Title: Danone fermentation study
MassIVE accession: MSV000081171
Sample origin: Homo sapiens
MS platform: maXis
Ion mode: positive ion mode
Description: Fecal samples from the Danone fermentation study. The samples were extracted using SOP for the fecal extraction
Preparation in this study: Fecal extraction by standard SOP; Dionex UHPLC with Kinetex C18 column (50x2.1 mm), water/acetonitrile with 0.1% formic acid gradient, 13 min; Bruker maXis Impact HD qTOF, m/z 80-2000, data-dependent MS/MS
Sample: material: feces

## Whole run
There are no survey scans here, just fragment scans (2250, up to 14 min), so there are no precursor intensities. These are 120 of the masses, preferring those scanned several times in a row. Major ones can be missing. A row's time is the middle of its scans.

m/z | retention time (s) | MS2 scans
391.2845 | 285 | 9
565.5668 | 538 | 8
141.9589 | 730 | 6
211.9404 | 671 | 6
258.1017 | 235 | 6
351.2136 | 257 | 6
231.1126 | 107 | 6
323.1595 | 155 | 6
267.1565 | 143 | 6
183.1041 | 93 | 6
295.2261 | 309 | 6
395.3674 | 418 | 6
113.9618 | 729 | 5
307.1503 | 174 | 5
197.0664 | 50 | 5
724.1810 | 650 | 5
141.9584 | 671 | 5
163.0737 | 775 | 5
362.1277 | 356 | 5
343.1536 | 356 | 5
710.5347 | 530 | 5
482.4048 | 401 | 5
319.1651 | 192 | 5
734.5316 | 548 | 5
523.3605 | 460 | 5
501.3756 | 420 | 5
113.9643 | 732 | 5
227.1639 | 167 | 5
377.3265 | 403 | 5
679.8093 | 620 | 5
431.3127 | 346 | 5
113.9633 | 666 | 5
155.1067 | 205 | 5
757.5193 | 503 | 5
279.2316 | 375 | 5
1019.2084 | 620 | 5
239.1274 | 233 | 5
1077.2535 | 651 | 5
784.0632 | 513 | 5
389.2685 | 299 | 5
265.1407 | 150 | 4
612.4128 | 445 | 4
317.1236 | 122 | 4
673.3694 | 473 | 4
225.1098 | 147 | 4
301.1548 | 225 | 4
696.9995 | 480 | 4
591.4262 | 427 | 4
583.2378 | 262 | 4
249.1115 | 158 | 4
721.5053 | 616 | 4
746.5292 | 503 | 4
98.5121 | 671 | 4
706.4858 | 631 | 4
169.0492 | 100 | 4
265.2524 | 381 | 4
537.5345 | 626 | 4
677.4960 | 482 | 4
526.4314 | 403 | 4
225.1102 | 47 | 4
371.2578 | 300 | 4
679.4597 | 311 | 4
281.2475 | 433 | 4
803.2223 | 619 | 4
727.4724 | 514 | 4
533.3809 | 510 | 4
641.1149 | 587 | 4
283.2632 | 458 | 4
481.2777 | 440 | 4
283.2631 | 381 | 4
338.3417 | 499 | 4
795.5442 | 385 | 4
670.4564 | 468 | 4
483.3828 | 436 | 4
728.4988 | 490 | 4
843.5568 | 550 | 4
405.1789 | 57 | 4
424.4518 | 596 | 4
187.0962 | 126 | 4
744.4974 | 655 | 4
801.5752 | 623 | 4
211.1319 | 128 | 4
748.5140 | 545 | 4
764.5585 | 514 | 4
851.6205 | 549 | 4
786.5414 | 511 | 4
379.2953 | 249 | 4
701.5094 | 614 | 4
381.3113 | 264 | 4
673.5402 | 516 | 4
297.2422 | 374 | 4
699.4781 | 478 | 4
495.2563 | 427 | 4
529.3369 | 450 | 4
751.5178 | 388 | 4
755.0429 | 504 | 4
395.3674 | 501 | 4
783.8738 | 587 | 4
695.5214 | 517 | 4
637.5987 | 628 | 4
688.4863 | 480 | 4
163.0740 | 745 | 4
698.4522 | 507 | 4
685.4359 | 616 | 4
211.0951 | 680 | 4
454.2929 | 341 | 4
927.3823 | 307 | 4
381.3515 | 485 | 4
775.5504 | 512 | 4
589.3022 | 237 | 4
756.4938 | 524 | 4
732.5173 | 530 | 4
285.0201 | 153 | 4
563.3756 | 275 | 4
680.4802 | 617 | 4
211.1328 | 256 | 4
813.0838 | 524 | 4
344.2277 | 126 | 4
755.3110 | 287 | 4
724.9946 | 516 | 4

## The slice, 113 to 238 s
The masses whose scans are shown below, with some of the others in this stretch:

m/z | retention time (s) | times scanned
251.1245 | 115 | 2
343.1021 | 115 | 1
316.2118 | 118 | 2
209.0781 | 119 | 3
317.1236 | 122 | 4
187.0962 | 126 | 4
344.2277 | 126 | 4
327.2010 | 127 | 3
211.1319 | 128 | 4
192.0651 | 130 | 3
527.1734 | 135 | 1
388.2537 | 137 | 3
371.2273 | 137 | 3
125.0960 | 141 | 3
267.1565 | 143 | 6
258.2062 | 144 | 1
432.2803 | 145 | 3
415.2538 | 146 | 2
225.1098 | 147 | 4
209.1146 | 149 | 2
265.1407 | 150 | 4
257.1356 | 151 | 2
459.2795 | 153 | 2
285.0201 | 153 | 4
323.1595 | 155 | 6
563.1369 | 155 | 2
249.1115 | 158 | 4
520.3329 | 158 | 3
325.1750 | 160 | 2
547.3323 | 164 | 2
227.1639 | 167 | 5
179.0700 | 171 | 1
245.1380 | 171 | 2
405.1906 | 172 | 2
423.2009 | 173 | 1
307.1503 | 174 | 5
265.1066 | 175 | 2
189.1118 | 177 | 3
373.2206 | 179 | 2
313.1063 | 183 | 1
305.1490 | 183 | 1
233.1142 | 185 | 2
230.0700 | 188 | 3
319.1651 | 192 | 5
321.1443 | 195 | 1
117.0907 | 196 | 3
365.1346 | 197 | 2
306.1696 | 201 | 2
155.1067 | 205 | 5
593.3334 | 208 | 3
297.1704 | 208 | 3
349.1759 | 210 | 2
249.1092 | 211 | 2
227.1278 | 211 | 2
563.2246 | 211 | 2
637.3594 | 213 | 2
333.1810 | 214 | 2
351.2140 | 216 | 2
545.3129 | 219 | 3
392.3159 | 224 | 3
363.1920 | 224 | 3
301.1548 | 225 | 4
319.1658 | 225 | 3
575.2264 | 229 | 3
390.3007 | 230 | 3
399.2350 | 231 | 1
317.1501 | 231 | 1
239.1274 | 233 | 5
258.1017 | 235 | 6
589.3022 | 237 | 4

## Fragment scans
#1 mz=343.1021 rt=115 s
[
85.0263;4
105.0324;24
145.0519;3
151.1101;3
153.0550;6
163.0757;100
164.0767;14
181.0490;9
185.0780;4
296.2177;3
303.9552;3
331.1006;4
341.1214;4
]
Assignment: Tentative composition C15H19O9+. Another ion of the same compound would help confirm this. Confidence 0.79.
Peaks: 181.0490: C9H9O4+; 163.0757: C10H11O2+; 153.0550: C8H9O3+; 105.0324: C7H5O+

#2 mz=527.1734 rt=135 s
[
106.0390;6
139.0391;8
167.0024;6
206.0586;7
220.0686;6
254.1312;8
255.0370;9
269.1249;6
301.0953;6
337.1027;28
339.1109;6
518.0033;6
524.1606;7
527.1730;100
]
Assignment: By mass alone: 139.0391 C7H7O3+, 106.0390 C5H4N3+.

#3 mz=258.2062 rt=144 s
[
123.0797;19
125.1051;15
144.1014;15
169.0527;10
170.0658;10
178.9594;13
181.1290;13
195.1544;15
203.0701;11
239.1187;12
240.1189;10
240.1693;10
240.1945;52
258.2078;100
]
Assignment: Ion C14H28NO3+, likely [M+H]+ of C14H27NO3; structure open.

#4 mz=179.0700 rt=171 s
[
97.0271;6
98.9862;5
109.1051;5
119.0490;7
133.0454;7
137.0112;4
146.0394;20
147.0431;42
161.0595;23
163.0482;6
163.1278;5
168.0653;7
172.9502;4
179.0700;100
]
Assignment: Ion C10H11O3+, likely [M+H]+ of C10H10O3; structure open. Confidence 0.90.
Structure candidates for C10H10O3 [M+H]+, most likely first: Coniferyl aldehyde, COc1cc(C=CC=O)ccc1O (23%); Methyl 4-hydroxycinnamate, COC(=O)C=Cc1ccc(O)cc1 (9%); 3-(3-hydroxy-4-methoxyphenyl)prop-2-enal, COc1ccc(C=CC=O)cc1O (7%); COc1cc2c(cc1O)CC=CO2 (in silico) (3%); not listed (58%)
Peaks: 179.0700: C10H11O3+ (precursor); 161.0595: C10H9O2+; 147.0431: C9H7O2+; 119.0490: C8H7O+

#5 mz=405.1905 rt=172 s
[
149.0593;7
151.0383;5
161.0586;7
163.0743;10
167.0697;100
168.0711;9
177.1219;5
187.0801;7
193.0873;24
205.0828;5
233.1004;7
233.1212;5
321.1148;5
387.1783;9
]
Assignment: Ion C22H29O7+, likely [M+H]+ of C22H28O7; structure open. Confidence 0.92.
Structure candidates, most likely first: 5,5'-Dimethoxysecoisolariciresinol, COc1cc(CC(CO)C(CO)Cc2cc(OC)c(O)c(OC)c2)cc(OC)c1O as [M+H-H2O]+ (16%); COc1cc(CC2COCC2Cc2cc(OC)c(O)c(OC)c2)cc(OC)c1O as [M+H]+ (in silico) (13%); COc1cc(CCC(=O)CC(O)CCc2cc(OC)c(O)c(OC)c2)ccc1O as [M+H]+ (7%); COc1cc(CCC2CC(O)CC(c3cc(OC)c(O)c(OC)c3)O2)ccc1O as [M+H]+ (4%); not listed (60%)
Peaks: 387.1783: C22H27O6+; 233.1004: C10H17O6+; 167.0697: C9H11O3+; 163.0743: C10H11O2+; 161.0586: C10H9O2+; 151.0383: C8H7O3+; 149.0593: C9H9O2+

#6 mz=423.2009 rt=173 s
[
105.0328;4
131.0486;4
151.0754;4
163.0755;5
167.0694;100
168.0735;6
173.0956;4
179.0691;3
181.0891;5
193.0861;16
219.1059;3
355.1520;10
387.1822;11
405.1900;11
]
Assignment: [M+H]+ of C22H30O8; best candidate, uncertain: 5,5'-Dimethoxysecoisolariciresinol, COc1cc(CC(CO)C(CO)Cc2cc(OC)c(O)c(OC)c2)cc(OC)c1O. Confidence 0.55. Likely class: Dibenzylbutane lignans.
Structure candidates for C22H30O8 [M+H]+, most likely first: 5,5'-Dimethoxysecoisolariciresinol, COc1cc(CC(CO)C(CO)Cc2cc(OC)c(O)c(OC)c2)cc(OC)c1O (55%); not listed (45%)
Peaks: 405.1900: C22H29O7+; 355.1520: C21H23O5+; 193.0861: C11H13O3+; 167.0694: C9H11O3+; 163.0755: C10H11O2+

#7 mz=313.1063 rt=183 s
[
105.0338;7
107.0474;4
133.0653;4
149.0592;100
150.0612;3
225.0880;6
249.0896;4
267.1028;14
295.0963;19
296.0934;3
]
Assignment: Ion C18H17O5+, likely [M+H]+ of C18H16O5; structure open. Confidence 0.95.
Peaks: 295.0963: C18H15O4+; 149.0592: C9H9O2+; 105.0338: C7H5O+

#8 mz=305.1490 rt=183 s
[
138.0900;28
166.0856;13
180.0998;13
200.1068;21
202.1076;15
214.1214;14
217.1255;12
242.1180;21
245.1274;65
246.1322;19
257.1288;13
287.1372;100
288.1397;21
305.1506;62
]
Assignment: Ion C16H21N2O4+, likely [M+H]+ of C16H20N2O4; structure open. Confidence 0.91.
Structure candidates for C16H20N2O4 [M+H]+, most likely first: CCC1C(=O)NC(C=C2NC(=O)C(CCC(=O)O)=C2C)=C1C (39%); CCC1=C(C=C2NC(=O)C(CCC(=O)O)=C2C)NC(=O)C1C (27%); not listed (34%)
Peaks: 305.1506: C16H21N2O4+ (precursor); 287.1372: C16H19N2O3+; 257.1288: C15H17N2O2+; 245.1274: C14H17N2O2+; 242.1180: C15H16NO2+; 214.1214: C14H16NO+; 202.1076: C9H16NO4+; 200.1068: C13H14NO+; 166.0856: C9H12NO2+; 138.0900: C8H12NO+

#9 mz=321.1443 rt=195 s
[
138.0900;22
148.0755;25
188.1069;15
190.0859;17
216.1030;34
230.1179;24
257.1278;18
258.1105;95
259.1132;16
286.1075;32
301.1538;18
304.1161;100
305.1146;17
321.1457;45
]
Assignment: Composition C16H21N2O5+; not identified further. Confidence 0.99.
Peaks: 321.1457: C16H21N2O5+ (precursor); 304.1161: C16H18NO5+; 286.1075: C16H16NO4+; 258.1105: C15H16NO3+; 257.1278: C15H17N2O2+; 230.1179: C14H16NO2+; 190.0859: C11H12NO2+; 188.1069: C12H14NO+; 148.0755: C9H10NO+

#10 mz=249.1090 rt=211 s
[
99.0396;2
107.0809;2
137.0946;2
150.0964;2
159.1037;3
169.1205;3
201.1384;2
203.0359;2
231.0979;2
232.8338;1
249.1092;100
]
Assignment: Tentative composition C12H18NaO4+. This scan alone may not settle the call.

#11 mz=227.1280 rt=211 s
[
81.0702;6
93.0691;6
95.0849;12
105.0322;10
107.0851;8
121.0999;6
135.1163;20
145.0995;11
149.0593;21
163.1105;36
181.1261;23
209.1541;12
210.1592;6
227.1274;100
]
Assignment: Composition C12H19O4+; not identified further.

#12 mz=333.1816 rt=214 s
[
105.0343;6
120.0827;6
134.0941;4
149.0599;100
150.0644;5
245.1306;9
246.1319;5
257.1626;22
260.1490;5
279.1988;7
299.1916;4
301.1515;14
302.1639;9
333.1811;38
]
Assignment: Ion C18H25N2O4+, likely [M+H]+ of C18H24N2O4; structure open. This scan alone may not settle the call. Confidence 0.85.
Peaks: 333.1811: C18H25N2O4+ (precursor); 149.0599: C9H9O2+; 105.0343: C7H5O+

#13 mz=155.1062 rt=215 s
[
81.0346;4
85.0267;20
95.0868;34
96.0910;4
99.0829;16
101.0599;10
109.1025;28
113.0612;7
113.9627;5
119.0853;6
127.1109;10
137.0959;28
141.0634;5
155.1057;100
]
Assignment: Composition C9H15O2+; not identified further. This scan alone may not settle the call.

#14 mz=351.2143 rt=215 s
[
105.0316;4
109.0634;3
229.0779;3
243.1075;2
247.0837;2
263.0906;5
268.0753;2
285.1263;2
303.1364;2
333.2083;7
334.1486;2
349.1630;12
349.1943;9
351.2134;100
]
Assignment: Tentative composition C20H31O5+. This scan alone may not settle the call.

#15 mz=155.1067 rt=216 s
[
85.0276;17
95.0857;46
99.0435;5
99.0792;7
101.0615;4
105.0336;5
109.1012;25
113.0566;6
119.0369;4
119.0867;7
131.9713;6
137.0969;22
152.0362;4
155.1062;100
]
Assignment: Ion C9H15O2+, likely [M+H]+ of C9H14O2; structure open. Confidence 0.89. Likely class: Lactones. This scan alone may not settle the call.
Structure candidates for C9H14O2 [M+H]+, most likely first: 5-pent-1-enyloxolan-2-one, CCCC=CC1CCC(=O)O1 (14%); 5-(3-methylbut-1-enyl)oxolan-2-one, CC(C)C=CC1CCC(=O)O1 (3%); not listed (83%)
Peaks: 155.1062: C9H15O2+ (precursor); 109.1012: C8H13+; 99.0435: C5H7O2+; 95.0857: C7H11+; 85.0276: C4H5O2+

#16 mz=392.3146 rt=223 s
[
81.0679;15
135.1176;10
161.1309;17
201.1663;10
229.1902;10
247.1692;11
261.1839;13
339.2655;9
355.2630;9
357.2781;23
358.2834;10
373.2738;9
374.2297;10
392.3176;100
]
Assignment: Tentative composition C24H42NO3+.

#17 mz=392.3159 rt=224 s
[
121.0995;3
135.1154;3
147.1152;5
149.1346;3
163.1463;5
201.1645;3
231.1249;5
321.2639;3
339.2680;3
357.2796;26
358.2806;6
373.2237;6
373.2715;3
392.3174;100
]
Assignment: Composition C24H42NO3+; not identified further.

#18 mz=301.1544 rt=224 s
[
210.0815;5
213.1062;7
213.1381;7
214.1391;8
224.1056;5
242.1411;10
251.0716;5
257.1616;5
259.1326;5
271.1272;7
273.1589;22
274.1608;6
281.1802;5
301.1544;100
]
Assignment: Tentative composition C17H21N2O3+.

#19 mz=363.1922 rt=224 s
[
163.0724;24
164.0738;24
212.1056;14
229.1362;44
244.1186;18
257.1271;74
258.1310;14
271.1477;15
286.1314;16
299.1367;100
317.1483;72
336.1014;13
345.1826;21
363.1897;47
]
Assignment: Precursor loses H2O to 345.1826, C2H6O to 317.1483.

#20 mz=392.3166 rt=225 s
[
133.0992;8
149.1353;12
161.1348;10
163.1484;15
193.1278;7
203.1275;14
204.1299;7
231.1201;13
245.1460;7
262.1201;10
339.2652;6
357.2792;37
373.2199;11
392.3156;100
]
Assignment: Tentative composition C24H42NO3+.

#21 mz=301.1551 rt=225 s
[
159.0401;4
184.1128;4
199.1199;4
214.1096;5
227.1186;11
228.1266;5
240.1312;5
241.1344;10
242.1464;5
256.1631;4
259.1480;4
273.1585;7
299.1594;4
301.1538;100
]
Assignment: Ion C17H21N2O3+, likely [M+H]+ of C17H20N2O3; structure open.

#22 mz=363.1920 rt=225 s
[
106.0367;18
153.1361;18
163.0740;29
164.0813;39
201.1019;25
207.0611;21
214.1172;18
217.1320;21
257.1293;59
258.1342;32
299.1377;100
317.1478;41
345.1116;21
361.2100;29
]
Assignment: Tentative formulas, best first: C19H27N2O5+, score 0.34.

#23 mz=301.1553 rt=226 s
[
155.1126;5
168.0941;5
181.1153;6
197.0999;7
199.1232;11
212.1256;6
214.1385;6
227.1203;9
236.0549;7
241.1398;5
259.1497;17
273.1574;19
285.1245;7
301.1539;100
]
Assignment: Tentative composition C17H21N2O3+.

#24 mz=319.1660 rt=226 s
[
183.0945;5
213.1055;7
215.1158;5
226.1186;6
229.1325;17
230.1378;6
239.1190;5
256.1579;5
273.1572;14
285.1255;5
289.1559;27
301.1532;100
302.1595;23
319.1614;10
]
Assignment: Ion C17H23N2O4+, likely [M+H]+ of C17H22N2O4; structure open. Confidence 0.82.
Peaks: 319.1614: C17H23N2O4+ (precursor); 301.1532: C17H21N2O3+; 289.1559: C16H21N2O3+; 229.1325: C14H17N2O+

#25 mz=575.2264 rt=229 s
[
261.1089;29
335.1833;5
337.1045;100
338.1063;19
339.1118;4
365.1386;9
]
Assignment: Tentative composition C31H36NaO9+. Confidence 0.60.
Peaks: 365.1386: C22H21O5+; 261.1089: C13H18NaO4+

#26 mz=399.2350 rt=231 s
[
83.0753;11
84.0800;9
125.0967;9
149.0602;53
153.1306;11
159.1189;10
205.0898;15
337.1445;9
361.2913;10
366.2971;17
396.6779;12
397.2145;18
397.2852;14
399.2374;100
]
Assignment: By mass alone: 125.0967 C8H13O+, 84.0800 C5H10N+. Commonly read as 84.0800 (lysine or pipecolate immonium), though other structures fit.

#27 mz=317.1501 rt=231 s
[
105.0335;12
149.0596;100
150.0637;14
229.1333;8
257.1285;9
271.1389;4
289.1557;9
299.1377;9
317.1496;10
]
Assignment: Ion C17H21N2O4+, likely [M+H]+ of C17H20N2O4; structure open. Confidence 0.81.
Peaks: 317.1496: C17H21N2O4+ (precursor); 299.1377: C17H19N2O3+; 289.1557: C16H21N2O3+; 257.1285: C15H17N2O2+; 229.1333: C14H17N2O+; 149.0596: C9H9O2+; 105.0335: C7H5O+

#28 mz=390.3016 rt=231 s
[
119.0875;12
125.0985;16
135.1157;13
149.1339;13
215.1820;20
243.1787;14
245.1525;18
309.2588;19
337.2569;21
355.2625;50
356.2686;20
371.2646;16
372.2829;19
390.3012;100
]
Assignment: Tentative composition C24H40NO3+.

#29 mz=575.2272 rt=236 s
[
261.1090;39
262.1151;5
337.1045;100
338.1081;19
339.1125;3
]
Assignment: Tentative composition C31H36NaO9+. Confidence 0.60.
Peaks: 261.1090: C13H18NaO4+

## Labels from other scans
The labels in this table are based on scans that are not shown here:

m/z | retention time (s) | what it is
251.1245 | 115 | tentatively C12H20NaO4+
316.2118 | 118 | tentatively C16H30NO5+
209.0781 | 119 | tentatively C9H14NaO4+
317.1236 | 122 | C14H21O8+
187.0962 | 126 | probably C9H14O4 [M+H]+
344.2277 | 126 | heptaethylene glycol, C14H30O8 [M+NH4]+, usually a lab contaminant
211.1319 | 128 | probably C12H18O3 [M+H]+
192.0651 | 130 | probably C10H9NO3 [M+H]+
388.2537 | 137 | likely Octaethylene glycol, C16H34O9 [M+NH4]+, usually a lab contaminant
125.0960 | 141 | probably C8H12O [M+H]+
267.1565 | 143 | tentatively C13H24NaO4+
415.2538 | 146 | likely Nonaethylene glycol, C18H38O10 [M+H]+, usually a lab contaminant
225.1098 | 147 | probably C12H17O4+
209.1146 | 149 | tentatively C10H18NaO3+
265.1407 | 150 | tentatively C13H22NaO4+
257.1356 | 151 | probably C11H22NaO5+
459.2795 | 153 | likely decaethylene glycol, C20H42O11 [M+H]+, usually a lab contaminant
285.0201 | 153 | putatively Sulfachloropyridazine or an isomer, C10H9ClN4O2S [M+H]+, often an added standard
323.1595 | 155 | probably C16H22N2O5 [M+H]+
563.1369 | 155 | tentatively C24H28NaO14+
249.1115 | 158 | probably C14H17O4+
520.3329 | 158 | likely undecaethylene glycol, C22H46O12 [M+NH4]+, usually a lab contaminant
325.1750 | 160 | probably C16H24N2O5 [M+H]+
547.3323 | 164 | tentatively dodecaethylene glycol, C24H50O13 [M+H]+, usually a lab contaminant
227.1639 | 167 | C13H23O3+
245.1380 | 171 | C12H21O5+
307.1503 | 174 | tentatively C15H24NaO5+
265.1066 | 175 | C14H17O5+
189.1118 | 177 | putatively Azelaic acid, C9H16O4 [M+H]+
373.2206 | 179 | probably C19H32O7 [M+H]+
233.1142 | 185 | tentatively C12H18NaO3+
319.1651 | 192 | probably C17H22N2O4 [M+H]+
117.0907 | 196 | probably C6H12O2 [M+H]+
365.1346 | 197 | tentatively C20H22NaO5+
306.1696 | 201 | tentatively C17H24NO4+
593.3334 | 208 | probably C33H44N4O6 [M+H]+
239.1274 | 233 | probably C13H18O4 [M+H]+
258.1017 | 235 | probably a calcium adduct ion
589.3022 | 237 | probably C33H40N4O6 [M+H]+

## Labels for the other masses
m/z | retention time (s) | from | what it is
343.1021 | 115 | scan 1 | tentatively C15H19O9+
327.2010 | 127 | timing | probably [M+H]+ of the molecule that gives 344.2277 (heptaethylene glycol), usually a lab contaminant
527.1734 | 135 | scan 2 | unlabelled
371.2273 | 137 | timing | probably [M+H]+ of the molecule that gives 388.2537 (likely Octaethylene glycol), usually a lab contaminant
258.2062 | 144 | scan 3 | probably C14H27NO3 [M+H]+
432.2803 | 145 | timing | probably [M+NH4]+ of the molecule that gives 415.2538 (likely Nonaethylene glycol), usually a lab contaminant
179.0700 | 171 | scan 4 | probably C10H10O3 [M+H]+
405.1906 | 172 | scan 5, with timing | probably [M+H-H2O]+ of the molecule that gives 423.2009 (tentatively 5,5'-Dimethoxysecoisolariciresinol)
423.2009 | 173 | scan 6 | tentatively 5,5'-Dimethoxysecoisolariciresinol, C22H30O8 [M+H]+
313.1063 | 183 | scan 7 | probably C18H16O5 [M+H]+
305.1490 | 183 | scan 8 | probably C16H20N2O4 [M+H]+
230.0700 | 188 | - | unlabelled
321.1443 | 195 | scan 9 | C16H21N2O5+
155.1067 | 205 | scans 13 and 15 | probably C9H14O2 [M+H]+
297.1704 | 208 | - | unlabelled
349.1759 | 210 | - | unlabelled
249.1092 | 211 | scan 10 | tentatively C12H18NaO4+
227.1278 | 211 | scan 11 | probably C12H19O4+
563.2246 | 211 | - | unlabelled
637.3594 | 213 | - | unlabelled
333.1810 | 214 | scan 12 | probably C18H24N2O4 [M+H]+
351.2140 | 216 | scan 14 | tentatively C20H31O5+
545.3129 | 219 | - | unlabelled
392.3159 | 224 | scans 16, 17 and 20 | tentatively C24H42NO3+
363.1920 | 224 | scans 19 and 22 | unlabelled
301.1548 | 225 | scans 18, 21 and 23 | probably C17H20N2O3 [M+H]+
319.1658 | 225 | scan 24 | probably C17H22N2O4 [M+H]+
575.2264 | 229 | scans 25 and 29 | tentatively C31H36NaO9+
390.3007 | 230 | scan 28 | tentatively C24H40NO3+
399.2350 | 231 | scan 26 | unlabelled
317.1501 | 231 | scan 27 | probably C17H20N2O4 [M+H]+

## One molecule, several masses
- At 126 s, 2 masses probably come from one molecule, heptaethylene glycol (C14H30O8), usually a lab contaminant: 344.2277 [M+NH4]+ and 327.2010 [M+H]+.
- At 137 s, 2 masses probably come from one molecule, likely Octaethylene glycol (C16H34O9), usually a lab contaminant: 388.2537 [M+NH4]+ and 371.2273 [M+H]+.
- At 146 s, 2 masses probably come from one molecule, likely Nonaethylene glycol (C18H38O10), usually a lab contaminant: 415.2538 [M+H]+ and 432.2803 [M+NH4]+.
- At 173 s, 2 masses probably come from one molecule, tentatively 5,5'-Dimethoxysecoisolariciresinol (C22H30O8): 423.2009 [M+H]+ and 405.1906 [M+H-H2O]+.